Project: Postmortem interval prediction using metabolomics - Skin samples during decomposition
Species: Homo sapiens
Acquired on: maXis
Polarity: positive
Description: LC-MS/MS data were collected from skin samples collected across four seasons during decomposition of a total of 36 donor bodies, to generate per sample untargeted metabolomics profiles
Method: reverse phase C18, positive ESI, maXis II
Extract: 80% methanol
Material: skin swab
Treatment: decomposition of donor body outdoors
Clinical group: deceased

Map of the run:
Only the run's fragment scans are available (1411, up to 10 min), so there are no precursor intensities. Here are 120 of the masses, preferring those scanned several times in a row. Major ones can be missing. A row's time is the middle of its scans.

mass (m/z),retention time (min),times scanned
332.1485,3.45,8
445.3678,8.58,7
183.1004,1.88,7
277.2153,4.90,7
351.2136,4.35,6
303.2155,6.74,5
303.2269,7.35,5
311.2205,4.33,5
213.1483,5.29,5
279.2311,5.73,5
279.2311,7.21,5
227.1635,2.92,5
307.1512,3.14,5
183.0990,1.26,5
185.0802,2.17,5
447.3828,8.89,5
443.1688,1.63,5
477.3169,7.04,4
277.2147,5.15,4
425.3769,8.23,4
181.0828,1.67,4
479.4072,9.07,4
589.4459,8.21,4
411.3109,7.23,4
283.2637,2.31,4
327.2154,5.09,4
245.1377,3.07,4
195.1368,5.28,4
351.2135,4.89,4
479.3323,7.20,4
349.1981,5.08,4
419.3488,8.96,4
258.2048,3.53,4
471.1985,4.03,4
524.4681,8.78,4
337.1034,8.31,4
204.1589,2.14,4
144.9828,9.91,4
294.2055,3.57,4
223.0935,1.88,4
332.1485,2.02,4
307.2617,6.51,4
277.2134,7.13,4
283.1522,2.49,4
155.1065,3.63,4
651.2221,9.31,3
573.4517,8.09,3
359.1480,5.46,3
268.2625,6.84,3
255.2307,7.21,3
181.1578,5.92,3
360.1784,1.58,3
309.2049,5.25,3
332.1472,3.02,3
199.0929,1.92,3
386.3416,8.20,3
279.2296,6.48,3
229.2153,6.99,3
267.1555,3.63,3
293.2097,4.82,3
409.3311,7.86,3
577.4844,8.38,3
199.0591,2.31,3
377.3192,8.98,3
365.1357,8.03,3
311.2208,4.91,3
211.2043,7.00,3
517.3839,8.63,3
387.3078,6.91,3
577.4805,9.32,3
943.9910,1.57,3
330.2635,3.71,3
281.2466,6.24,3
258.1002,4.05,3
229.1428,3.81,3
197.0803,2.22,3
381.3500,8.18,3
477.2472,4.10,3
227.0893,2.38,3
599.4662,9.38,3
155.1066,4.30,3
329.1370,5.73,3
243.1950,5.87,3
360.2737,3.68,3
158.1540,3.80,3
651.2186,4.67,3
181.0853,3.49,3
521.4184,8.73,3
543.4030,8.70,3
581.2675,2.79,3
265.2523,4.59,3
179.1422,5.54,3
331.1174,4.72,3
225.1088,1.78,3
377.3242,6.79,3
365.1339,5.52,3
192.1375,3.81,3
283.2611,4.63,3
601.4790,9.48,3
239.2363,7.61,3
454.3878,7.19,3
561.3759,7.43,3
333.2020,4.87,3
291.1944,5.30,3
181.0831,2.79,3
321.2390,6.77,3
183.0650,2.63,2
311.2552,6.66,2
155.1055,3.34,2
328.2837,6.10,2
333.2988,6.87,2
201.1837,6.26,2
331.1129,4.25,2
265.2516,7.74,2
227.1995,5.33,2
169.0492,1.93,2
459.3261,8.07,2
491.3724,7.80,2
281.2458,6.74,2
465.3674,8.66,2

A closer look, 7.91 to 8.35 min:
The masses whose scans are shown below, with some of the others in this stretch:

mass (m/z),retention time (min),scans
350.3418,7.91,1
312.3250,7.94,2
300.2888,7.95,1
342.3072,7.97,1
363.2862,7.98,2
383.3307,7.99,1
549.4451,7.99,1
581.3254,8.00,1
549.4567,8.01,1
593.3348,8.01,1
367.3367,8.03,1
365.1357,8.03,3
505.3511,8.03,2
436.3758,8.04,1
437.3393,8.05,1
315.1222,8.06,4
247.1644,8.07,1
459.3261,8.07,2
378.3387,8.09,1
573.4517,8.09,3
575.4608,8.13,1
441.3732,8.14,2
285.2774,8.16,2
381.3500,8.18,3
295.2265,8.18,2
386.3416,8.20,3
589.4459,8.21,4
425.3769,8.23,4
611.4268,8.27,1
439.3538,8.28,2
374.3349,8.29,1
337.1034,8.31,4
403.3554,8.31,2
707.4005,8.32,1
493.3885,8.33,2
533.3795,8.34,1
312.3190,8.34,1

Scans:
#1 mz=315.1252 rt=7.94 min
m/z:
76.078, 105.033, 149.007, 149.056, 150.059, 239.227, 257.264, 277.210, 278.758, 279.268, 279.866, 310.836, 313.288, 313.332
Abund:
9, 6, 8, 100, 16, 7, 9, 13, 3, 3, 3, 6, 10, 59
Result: The ion is C18H19O5+. This scan alone may not settle the call. Much of the strong signal is not assigned to this ion.

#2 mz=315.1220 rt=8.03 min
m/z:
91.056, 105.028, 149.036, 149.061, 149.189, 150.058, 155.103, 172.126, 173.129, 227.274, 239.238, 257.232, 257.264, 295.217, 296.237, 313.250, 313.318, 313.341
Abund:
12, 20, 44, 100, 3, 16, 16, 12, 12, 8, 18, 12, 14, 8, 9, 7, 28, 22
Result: Best ion formula, uncertain: C18H19O5+. This scan alone may not settle the call. Much of the strong signal is not assigned to this ion.

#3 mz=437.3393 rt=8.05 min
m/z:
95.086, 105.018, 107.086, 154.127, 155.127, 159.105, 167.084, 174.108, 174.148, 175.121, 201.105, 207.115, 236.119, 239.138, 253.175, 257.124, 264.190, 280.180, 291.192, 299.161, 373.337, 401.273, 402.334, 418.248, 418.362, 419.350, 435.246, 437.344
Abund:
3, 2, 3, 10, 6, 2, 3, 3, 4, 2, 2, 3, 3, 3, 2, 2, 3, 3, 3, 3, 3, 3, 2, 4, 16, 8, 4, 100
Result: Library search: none. Formula: undetermined. Low-mass fragments fit 107.086 C8H11+, 105.018 C3H5O4+.

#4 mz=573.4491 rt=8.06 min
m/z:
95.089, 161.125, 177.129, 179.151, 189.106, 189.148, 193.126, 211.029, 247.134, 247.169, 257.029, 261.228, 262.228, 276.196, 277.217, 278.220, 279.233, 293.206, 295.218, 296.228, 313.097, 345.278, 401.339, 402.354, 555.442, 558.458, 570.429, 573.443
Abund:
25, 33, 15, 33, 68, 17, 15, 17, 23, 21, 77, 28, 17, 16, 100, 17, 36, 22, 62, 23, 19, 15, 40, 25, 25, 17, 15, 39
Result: Best ion formula, uncertain: C36H61O5+. This scan alone may not settle the call. Much of the strong signal is not assigned to this ion.

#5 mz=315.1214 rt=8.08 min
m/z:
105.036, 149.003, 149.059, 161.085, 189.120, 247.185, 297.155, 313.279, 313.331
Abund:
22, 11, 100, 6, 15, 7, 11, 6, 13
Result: [M+H]+ of C18H18O5, probably Diethylene glycol dibenzoate, O=C(OCCOCCOC(=O)c1ccccc1)c1ccccc1.
Ranked candidates for C18H18O5 [M+H]+: Diethylene glycol dibenzoate, O=C(OCCOCCOC(=O)c1ccccc1)c1ccccc1 (0.75); none of these (0.25)
Peak formulas, by exact mass: 149.059: C9H9O2+

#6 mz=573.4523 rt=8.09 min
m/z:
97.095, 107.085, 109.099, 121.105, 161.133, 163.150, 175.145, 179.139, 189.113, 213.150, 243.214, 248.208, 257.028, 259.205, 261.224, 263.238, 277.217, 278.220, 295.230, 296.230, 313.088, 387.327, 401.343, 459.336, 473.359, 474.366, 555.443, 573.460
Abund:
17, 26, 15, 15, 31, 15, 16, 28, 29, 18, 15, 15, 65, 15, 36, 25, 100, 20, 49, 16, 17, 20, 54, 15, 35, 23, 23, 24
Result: Best ion formula, uncertain: C36H61O5+.
Peak formulas, by exact mass: 107.085: C8H11+; 161.133: C12H17+; 163.150: C12H19+; 189.113: C9H17O4+; 213.150: C12H21O3+; 259.205: C18H27O+; 261.224: C18H29O+; 263.238: C18H31O+; 277.217: C18H29O2+; 295.230: C18H31O3+; 387.327: C26H43O2+; 401.343: C27H45O2+; 473.359: C30H49O4+; 555.443: C36H59O4+ loss of H2O

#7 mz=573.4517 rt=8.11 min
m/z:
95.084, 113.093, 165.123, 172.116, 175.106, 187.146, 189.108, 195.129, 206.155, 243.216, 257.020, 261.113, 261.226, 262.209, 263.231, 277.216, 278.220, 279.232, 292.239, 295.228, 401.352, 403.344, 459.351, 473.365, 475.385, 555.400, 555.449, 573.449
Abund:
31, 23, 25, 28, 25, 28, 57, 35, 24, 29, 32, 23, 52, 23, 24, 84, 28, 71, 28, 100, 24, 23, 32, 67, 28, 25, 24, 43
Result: Best ion formula, uncertain: C36H61O5+. This scan alone may not settle the call. Much of the strong signal is not assigned to this ion.

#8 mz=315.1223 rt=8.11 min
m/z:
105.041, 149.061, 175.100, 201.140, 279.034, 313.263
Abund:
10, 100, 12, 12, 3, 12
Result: [M+H]+ of C18H18O5, probably Diethylene glycol dibenzoate, O=C(OCCOCCOC(=O)c1ccccc1)c1ccccc1. This scan alone may not settle the call.
Ranked candidates for C18H18O5 [M+H]+: Diethylene glycol dibenzoate, O=C(OCCOCCOC(=O)c1ccccc1)c1ccccc1 (0.77); none of these (0.23)
Peak formulas, by exact mass: 149.061: C9H9O2+

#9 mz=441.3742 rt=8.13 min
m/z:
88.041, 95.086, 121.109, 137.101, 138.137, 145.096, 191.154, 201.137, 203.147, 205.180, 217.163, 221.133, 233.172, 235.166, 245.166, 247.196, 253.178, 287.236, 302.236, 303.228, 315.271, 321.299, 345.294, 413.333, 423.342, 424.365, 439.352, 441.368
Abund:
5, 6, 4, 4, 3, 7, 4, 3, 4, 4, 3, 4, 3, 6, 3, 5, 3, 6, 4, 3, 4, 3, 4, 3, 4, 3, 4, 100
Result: Best ion formula, uncertain: C30H49O2+. This scan alone may not settle the call.

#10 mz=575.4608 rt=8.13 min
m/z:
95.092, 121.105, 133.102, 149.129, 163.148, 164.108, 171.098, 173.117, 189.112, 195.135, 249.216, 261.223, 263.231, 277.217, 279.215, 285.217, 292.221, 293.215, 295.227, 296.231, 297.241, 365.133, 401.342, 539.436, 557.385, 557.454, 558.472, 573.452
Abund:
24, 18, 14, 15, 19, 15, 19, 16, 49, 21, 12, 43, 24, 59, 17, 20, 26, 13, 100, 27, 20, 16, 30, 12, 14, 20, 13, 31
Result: Best ion formula, uncertain: C36H63O5+. This scan alone may not settle the call.
Peak formulas, by exact mass: 133.102: C10H13+; 163.148: C12H19+; 173.117: C9H17O3+; 189.112: C9H17O4+; 261.223: C18H29O+; 277.217: C18H29O2+; 279.215: C14H31O5+; 295.227: C18H31O3+; 297.241: C18H33O3+; 401.342: C27H45O2+; 557.454: C36H61O4+ loss of H2O

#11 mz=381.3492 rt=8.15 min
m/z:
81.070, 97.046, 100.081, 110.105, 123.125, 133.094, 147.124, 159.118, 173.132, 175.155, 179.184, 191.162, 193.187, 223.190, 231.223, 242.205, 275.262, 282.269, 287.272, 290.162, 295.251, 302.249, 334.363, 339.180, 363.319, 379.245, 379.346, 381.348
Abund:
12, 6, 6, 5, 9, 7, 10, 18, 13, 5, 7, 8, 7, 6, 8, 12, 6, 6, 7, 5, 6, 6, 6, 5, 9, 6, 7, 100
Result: Best ion formula, uncertain: C28H45+. This scan alone may not settle the call.

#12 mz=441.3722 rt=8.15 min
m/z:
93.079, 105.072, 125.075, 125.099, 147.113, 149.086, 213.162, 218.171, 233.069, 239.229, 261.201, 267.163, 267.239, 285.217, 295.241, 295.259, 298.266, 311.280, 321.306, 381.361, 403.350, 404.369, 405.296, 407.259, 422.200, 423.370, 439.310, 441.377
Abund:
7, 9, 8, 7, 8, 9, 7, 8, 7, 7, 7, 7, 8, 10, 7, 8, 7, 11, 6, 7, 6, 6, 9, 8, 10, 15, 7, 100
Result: Best ion formula, uncertain: C30H49O2+.

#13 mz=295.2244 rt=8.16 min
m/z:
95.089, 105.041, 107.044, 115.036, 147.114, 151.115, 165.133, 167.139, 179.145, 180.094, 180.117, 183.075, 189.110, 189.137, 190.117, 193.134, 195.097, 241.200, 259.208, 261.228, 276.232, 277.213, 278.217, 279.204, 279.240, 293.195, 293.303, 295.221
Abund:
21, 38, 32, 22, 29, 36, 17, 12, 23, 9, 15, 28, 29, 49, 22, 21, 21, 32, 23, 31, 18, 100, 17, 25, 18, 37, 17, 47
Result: Best ion formula, uncertain: C18H31O3+. This scan alone may not settle the call. Much of the strong signal is not assigned to this ion.

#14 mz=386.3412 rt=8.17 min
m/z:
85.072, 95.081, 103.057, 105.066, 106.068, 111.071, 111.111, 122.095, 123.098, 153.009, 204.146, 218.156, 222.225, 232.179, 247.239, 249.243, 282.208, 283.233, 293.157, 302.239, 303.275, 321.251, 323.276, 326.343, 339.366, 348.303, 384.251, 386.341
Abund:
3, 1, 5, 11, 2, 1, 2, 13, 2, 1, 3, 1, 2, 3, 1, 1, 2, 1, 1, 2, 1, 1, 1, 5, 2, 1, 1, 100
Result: C26H44NO+; most likely C26H43NO as [M+H]+. No structure assigned.

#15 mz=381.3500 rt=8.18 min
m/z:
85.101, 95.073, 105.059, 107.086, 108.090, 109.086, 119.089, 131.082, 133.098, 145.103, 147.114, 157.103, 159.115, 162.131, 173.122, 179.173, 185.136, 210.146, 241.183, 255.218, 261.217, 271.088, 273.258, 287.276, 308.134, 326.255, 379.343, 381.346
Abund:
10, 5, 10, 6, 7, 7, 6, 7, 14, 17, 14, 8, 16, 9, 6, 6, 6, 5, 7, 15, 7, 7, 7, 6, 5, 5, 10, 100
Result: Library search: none. Ranked ion formulas (unconfirmed): C23H45N2O2+, score 0.10. Low-mass fragments fit 107.086 C8H11+, 85.101 C6H13+.

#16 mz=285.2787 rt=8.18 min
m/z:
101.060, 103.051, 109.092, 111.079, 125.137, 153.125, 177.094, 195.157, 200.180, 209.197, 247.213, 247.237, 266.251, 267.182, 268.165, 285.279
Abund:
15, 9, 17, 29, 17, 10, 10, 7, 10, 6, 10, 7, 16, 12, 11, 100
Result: Best ion formula, uncertain: C18H37O2+. This scan alone may not settle the call.

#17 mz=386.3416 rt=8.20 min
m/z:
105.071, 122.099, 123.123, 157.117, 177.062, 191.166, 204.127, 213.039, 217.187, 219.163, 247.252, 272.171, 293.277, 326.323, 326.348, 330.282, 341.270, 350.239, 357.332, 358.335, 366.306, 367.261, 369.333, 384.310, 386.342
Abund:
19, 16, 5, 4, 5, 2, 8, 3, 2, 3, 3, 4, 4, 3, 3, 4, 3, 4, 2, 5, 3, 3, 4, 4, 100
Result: Best ion formula, uncertain: C26H44NO+.

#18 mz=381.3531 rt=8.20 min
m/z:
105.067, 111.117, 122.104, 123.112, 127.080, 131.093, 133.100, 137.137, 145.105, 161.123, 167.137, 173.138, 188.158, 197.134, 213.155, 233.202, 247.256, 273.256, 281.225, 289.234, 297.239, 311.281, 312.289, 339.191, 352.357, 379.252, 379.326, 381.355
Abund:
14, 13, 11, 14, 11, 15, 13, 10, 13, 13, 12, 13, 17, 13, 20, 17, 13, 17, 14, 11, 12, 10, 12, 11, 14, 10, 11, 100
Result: Best ion formula, uncertain: C28H45+. This scan alone may not settle the call. Much of the strong signal is not assigned to this ion.

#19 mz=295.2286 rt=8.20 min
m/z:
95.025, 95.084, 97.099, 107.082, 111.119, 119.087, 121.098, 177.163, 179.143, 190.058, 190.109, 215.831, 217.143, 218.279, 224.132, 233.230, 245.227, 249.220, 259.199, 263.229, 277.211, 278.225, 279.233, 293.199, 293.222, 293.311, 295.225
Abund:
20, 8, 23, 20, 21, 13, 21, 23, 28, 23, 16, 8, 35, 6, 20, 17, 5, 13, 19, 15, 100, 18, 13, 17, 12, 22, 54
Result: Best ion formula, uncertain: C18H31O3+. This scan alone may not settle the call. Much of the strong signal is not assigned to this ion.

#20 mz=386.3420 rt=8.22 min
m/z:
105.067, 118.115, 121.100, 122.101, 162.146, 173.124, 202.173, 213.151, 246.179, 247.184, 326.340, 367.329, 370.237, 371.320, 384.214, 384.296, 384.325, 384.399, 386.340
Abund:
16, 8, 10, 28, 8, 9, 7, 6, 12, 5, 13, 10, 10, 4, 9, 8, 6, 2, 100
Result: Best ion formula, uncertain: C26H44NO+.

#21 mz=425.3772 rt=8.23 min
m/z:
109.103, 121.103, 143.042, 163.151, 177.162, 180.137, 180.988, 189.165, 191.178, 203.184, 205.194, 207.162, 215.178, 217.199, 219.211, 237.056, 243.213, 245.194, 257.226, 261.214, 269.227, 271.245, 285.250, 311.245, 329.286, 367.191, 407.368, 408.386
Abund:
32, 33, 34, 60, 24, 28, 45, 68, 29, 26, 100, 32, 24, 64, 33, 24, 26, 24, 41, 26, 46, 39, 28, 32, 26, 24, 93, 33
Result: The ion is C30H49O+. Much of the strong signal is not assigned to this ion.

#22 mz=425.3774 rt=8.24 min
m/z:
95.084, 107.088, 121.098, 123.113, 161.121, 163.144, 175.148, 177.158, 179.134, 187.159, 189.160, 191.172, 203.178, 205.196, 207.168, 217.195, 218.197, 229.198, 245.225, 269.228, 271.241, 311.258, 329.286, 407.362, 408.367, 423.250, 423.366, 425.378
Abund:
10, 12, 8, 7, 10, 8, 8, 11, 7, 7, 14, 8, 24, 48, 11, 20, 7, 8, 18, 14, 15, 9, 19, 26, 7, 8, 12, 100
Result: The ion is C30H49O+.

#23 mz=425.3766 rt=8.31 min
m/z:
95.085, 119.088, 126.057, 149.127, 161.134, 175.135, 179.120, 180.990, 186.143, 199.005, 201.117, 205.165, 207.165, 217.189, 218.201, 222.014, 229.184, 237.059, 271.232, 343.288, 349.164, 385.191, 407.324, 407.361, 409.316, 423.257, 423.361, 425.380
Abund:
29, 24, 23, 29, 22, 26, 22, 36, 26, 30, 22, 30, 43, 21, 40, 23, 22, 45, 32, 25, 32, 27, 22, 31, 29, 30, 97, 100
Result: The ion is C30H49O+. This scan alone may not settle the call. Much of the strong signal is not assigned to this ion.

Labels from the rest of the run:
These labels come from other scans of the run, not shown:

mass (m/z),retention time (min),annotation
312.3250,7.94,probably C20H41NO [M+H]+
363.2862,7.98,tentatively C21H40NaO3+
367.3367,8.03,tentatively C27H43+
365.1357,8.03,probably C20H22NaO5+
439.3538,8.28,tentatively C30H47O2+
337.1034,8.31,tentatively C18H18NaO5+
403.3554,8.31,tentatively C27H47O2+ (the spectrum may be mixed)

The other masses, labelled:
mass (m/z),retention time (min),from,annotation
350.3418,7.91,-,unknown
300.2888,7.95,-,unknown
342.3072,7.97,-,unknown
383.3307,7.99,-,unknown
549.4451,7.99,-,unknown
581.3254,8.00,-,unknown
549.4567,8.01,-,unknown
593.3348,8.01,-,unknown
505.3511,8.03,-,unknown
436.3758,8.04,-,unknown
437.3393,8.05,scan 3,unknown
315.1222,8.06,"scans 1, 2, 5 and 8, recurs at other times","likely Diethylene glycol dibenzoate, C18H18O5 [M+H]+, usually a lab contaminant (perhaps background, or a peak's tail)"
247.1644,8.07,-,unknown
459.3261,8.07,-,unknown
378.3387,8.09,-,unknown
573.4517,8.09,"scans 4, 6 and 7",tentatively C36H61O5+ (the spectrum may be mixed)
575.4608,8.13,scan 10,tentatively C36H63O5+
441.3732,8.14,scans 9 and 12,tentatively C30H49O2+
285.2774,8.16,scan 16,tentatively C18H37O2+
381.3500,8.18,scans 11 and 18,tentatively C28H45+
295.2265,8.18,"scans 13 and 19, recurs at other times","tentatively C18H31O3+ (the spectrum may be mixed) (perhaps background, or a peak's tail)"
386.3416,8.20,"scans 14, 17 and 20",probably C26H43NO [M+H]+
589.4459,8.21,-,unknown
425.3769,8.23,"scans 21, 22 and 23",probably C30H49O+ (the spectrum may be mixed)
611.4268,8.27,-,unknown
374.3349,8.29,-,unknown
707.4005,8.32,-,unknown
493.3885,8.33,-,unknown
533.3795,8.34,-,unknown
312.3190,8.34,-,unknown